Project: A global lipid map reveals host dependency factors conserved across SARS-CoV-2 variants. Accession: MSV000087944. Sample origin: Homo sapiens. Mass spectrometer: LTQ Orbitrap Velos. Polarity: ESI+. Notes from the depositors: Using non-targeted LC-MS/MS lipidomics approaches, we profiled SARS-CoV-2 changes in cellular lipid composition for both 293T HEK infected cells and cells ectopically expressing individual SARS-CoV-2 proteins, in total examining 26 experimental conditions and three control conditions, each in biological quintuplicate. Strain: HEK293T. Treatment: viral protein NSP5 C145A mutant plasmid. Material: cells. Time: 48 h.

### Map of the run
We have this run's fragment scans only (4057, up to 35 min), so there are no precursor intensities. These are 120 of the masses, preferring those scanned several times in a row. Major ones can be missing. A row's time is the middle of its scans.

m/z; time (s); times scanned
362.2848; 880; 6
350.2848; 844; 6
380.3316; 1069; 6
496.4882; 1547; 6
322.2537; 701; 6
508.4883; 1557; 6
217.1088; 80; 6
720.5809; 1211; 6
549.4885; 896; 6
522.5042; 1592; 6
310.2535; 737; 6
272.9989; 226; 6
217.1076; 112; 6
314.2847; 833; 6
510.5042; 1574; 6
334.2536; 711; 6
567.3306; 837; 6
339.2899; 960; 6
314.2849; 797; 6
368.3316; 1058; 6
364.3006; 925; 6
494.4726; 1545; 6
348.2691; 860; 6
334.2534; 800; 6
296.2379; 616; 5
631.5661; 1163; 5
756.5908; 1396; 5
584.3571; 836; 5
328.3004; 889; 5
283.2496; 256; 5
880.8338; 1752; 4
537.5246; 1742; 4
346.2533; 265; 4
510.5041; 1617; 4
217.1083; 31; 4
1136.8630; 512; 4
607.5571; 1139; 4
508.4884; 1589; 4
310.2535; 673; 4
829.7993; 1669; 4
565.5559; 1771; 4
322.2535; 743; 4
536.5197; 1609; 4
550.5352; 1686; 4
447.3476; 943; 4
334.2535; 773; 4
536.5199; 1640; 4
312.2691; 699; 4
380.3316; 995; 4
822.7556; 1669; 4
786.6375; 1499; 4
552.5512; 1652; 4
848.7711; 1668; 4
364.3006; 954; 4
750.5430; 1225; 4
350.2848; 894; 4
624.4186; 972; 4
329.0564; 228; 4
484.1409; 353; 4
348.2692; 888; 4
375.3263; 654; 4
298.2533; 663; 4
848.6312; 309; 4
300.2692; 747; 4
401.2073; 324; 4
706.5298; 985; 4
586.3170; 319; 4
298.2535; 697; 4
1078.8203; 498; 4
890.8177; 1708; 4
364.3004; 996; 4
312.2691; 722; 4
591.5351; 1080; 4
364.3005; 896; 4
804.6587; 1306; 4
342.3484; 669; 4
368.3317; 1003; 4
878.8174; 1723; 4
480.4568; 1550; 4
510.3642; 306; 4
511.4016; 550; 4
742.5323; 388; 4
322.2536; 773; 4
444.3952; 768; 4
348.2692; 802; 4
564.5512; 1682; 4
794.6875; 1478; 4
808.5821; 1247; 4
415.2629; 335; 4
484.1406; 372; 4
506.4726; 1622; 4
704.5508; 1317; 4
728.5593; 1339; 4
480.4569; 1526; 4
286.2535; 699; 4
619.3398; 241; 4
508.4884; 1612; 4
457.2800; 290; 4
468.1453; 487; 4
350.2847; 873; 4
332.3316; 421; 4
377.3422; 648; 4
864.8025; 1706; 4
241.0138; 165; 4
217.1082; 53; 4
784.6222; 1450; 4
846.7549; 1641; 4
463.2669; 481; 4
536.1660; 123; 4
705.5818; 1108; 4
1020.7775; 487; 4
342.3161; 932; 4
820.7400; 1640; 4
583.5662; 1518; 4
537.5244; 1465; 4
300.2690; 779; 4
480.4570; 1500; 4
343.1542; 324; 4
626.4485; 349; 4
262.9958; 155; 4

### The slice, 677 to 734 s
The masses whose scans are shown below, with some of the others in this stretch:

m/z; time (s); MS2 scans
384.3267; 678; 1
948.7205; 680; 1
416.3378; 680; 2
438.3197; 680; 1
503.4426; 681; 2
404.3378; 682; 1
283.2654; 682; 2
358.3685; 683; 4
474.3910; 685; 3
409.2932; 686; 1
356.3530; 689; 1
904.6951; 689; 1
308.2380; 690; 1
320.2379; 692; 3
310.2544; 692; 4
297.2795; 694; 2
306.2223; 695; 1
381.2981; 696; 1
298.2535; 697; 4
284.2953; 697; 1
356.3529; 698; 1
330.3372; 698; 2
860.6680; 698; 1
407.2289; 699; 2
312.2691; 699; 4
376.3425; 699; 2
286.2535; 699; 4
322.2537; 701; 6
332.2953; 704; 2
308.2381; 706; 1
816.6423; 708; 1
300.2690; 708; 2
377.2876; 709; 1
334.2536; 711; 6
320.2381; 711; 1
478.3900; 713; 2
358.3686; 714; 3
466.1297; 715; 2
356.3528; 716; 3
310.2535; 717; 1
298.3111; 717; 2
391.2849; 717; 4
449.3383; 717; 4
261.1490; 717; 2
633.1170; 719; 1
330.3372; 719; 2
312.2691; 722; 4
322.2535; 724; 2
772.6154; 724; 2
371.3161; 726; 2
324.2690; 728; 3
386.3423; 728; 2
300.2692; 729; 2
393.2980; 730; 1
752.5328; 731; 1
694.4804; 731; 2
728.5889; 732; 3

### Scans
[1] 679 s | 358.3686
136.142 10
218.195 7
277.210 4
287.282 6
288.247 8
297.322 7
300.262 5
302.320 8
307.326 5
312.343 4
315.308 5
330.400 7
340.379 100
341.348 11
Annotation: Ion formula probably C22H48NO2+. Much of the strong signal is not assigned to this ion.

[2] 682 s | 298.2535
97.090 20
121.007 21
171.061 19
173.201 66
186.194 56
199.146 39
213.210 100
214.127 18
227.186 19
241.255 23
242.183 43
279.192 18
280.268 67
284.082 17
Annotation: The ion is C21H32N+. A better scan would help confirm this. Much of the strong signal is not assigned to this ion.

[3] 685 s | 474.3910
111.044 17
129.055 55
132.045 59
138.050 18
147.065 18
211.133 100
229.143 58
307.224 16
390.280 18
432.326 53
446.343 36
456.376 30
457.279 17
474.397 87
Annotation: Small ions: 129.055 C6H9O3+.

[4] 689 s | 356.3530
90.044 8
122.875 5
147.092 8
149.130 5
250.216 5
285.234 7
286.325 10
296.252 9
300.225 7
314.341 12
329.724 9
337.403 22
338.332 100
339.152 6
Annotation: Ion formula probably C22H46NO2+. Much of the strong signal is not assigned to this ion.

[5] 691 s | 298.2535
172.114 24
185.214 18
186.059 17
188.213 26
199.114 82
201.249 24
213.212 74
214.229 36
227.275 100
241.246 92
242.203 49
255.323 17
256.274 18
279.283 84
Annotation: Ion formula probably C21H32N+. A better scan would help confirm this. Much of the strong signal is not assigned to this ion.

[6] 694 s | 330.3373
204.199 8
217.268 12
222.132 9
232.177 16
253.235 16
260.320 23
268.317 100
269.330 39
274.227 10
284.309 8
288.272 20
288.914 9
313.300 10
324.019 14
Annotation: Ion formula probably C20H44NO2+. Much of the strong signal is not assigned to this ion.

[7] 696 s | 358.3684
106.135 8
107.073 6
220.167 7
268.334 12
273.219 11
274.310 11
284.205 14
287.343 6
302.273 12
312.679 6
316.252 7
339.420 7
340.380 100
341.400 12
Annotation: Ion formula probably C22H48NO2+. Much of the strong signal is not assigned to this ion.

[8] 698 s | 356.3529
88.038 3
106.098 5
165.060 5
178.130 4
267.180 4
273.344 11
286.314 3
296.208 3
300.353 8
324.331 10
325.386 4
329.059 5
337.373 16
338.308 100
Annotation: Ion formula probably C22H46NO2+. Much of the strong signal is not assigned to this ion.

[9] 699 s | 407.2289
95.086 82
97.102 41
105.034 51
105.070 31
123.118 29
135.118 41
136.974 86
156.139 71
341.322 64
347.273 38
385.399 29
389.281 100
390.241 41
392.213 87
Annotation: Ion formula probably C20H39O4S2+. A better scan would help confirm this.

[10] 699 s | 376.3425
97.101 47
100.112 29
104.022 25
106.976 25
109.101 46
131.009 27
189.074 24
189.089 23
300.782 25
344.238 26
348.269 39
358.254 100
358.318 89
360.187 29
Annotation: The ion is C21H46NO4+. A better scan would help confirm this.

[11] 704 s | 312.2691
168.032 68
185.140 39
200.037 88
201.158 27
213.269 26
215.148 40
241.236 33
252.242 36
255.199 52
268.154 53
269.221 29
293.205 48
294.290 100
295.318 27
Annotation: No confident match or formula.

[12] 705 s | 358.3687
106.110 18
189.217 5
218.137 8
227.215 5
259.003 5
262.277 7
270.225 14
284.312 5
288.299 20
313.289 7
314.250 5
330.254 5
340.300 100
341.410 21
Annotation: Ion formula probably C22H48NO2+. Much of the strong signal is not assigned to this ion.

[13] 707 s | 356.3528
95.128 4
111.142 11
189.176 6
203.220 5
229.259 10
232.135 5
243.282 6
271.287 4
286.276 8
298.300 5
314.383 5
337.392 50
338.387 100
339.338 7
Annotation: Ion formula probably C22H46NO2+. Much of the strong signal is not assigned to this ion.

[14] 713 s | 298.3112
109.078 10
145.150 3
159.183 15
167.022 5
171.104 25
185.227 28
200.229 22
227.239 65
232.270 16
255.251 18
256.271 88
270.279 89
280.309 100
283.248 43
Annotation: The ion is C19H40NO+. Much of the strong signal is not assigned to this ion.

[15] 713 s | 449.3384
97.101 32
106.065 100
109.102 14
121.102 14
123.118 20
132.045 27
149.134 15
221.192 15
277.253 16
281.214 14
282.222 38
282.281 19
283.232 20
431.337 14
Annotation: Ion formula probably C26H45N2O4+. A better scan would help confirm this. Confidence 0.78.
Annotated peaks: 282.281 C18H36NO+; 277.253 C19H33O+; 132.045 C8H6NO+; 123.118 C9H15+; 121.102 C9H13+; 109.102 C8H13+; 106.065 C7H8N+; 97.101 C7H13+

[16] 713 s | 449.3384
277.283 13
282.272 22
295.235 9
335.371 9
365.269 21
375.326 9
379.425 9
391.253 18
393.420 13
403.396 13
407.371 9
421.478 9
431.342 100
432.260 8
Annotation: Ion formula probably C26H45N2O4+. A better scan would help confirm this. Much of the strong signal is not assigned to this ion.

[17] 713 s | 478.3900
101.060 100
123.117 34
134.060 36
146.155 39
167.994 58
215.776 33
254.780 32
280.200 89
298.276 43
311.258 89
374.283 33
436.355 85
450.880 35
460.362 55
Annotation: The ion is C29H52NO4+.

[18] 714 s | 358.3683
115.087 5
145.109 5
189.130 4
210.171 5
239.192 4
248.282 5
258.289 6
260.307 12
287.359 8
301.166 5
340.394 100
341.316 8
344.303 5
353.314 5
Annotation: Ion formula probably C22H48NO2+. Much of the strong signal is not assigned to this ion.

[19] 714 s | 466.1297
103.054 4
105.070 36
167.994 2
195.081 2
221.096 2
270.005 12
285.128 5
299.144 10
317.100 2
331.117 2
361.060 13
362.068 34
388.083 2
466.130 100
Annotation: Small ions: 105.070 C8H9+, 103.054 C8H7+. Candidate ion formulas, none certain: C23H25NNaO6S+, score 0.14.

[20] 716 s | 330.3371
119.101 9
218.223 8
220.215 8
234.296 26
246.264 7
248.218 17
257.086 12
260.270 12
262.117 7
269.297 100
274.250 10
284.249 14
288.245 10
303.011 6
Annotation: Ion formula probably C20H44NO2+. Much of the strong signal is not assigned to this ion.

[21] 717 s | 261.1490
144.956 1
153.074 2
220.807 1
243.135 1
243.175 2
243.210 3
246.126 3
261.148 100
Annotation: Ion formula probably C16H21O3+.

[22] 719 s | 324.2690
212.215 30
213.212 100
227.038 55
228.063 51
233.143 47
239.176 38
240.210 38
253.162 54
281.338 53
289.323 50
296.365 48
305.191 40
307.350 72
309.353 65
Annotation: Not annotated.

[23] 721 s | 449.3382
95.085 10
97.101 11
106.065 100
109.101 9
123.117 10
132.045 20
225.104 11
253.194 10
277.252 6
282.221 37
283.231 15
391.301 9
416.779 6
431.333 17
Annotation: Ion formula probably C26H45N2O4+. Confidence 0.79.
Annotated peaks: 283.231 C20H29N+•; 277.252 C19H33O+; 132.045 C8H6NO+; 123.117 C9H15+; 109.101 C8H13+; 106.065 C7H8N+; 97.101 C7H13+; 95.085 C7H11+

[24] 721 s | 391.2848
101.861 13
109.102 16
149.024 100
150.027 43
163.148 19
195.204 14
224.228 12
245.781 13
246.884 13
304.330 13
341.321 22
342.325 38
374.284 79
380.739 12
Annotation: Likely formula C24H38O4 ([M+H]+, ion C24H39O4+).

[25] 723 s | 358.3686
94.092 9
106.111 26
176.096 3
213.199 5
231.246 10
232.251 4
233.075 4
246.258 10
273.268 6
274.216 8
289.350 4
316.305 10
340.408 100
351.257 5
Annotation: Ion formula probably C22H48NO2+. Much of the strong signal is not assigned to this ion.

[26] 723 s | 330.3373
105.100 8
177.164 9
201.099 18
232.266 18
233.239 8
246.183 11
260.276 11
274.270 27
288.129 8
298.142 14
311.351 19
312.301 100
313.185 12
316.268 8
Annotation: Ion formula probably C20H44NO2+. Much of the strong signal is not assigned to this ion.

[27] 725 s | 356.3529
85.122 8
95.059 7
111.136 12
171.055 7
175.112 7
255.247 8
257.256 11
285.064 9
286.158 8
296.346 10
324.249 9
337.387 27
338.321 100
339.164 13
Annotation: Ion formula probably C22H46NO2+. Much of the strong signal is not assigned to this ion.

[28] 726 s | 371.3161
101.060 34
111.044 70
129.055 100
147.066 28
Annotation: Likely Di(2-ethylhexyl) adipate, CCCCC(CC)COC(=O)CCCCC(=O)OCC(CC)CCCC (C22H42O4, [M+H]+). Confidence 0.76.
Chance of each structure for C22H42O4 [M+H]+: Di(2-ethylhexyl) adipate, CCCCC(CC)COC(=O)CCCCC(=O)OCC(CC)CCCC, p=0.76; Dioctyl adipate, CCCCCCCCOC(=O)CCCCC(=O)OCCCCCCCC, p=0.07; not listed, p=0.17
Annotated peaks: 147.066 C6H11O4+; 129.055 C6H9O3+; 111.044 C6H7O2+; 101.060 C5H9O2+

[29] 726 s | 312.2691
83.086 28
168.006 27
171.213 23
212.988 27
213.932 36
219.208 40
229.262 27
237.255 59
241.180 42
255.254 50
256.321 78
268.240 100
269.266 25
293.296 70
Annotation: Small ions: 83.086 C6H11+.

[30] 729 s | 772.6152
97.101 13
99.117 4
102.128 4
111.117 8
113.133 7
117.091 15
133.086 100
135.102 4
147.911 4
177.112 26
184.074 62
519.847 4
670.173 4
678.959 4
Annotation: Small ions: 133.086 C6H13O3+, 113.133 C8H17+, 111.117 C8H15+, 97.101 C7H13+. Often a marker: 133.086 (polyethylene glycol unit); isomers are possible.

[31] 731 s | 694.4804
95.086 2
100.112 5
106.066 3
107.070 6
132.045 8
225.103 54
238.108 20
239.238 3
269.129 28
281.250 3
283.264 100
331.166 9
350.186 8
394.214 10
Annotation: Small ions: 107.070 C4H11O3+, 100.112 C6H14N+.

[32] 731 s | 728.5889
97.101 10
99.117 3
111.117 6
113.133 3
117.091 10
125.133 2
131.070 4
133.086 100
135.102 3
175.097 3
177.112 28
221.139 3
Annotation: [M+NH4]+ of C38H78O11; a weak lead is CCCCCCCCCCCCCCCCCCOCCOCCOCCOCCOCCOCCOCCOCCOCCOCCO or something close to it. Confidence 0.63.
Annotated peaks: 131.070 C6H11O3+; 117.091 C6H13O2+; 111.117 C8H15+; 97.101 C7H13+

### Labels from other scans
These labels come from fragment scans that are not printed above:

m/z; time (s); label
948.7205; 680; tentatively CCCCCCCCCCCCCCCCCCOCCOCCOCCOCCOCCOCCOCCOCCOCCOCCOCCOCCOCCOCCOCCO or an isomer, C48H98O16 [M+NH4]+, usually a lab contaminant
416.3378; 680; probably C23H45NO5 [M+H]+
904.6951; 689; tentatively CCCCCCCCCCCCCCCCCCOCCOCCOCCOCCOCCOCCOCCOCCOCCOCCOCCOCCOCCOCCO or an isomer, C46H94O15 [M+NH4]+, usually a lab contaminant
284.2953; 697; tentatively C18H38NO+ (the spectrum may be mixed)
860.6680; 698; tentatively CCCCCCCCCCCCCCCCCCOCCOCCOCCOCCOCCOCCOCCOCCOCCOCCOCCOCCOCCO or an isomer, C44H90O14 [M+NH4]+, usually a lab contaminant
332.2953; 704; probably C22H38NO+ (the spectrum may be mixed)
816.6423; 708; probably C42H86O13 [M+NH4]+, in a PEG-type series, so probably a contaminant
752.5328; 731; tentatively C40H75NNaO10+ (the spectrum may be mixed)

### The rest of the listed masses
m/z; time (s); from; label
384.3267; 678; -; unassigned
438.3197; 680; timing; probably [M+Na]+ of the molecule that gives 416.3378 (C23H45NO5)
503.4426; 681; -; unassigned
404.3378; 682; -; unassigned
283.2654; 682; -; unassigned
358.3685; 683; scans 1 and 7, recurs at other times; tentatively C22H48NO2+ (the spectrum may be mixed) (perhaps background, or a peak's tail)
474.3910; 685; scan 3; unassigned
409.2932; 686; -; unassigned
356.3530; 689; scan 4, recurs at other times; tentatively C22H46NO2+ (the spectrum may be mixed) (perhaps background, or a peak's tail)
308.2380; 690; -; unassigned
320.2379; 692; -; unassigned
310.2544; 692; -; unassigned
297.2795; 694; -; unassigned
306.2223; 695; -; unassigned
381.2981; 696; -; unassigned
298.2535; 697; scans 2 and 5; probably C21H32N+ (the spectrum may be mixed)
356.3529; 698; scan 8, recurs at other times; tentatively C22H46NO2+ (the spectrum may be mixed) (perhaps background, or a peak's tail)
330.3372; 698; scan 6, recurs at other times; tentatively C20H44NO2+ (the spectrum may be mixed) (perhaps background, or a peak's tail)
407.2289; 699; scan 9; tentatively C20H39O4S2+
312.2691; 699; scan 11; unassigned
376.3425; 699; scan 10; probably C21H46NO4+
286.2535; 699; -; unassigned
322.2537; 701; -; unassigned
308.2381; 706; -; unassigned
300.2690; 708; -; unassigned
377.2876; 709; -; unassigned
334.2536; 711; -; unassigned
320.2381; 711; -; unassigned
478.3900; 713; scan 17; probably C29H52NO4+
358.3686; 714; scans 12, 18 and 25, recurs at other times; tentatively C22H48NO2+ (the spectrum may be mixed) (perhaps background, or a peak's tail)
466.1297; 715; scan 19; unassigned
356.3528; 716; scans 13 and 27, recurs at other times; tentatively C22H46NO2+ (the spectrum may be mixed) (perhaps background, or a peak's tail)
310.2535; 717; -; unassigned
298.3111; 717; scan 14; probably C19H40NO+ (the spectrum may be mixed)
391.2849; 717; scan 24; probably C24H38O4 [M+H]+
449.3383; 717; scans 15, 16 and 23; tentatively C26H45N2O4+
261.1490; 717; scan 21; tentatively C16H21O3+
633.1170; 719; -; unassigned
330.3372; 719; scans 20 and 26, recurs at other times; tentatively C20H44NO2+ (the spectrum may be mixed) (perhaps background, or a peak's tail)
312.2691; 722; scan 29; unassigned
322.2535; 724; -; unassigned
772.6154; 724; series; likely a PEG-type polymer or detergent, in a series 44.026 Da apart in neutral mass
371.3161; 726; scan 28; likely Di(2-ethylhexyl) adipate, C22H42O4 [M+H]+, usually a lab contaminant
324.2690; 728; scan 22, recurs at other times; unassigned (perhaps background, or a peak's tail)
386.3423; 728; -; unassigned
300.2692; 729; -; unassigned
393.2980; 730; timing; probably [M+Na]+ of the molecule that gives 371.3161 (likely Di(2-ethylhexyl) adipate), usually a lab contaminant
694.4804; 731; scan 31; unassigned
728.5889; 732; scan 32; tentatively CCCCCCCCCCCCCCCCCCOCCOCCOCCOCCOCCOCCOCCOCCOCCOCCO or an isomer, C38H78O11 [M+NH4]+, usually a lab contaminant

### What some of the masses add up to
- At 680 s, 2 masses probably come from one molecule, C23H45NO5: 416.3378 [M+H]+ and 438.3197 [M+Na]+.
- At 726 s, 2 masses probably come from one molecule, likely Di(2-ethylhexyl) adipate (C22H42O4), usually a lab contaminant: 371.3161 [M+H]+ and 393.2980 [M+Na]+.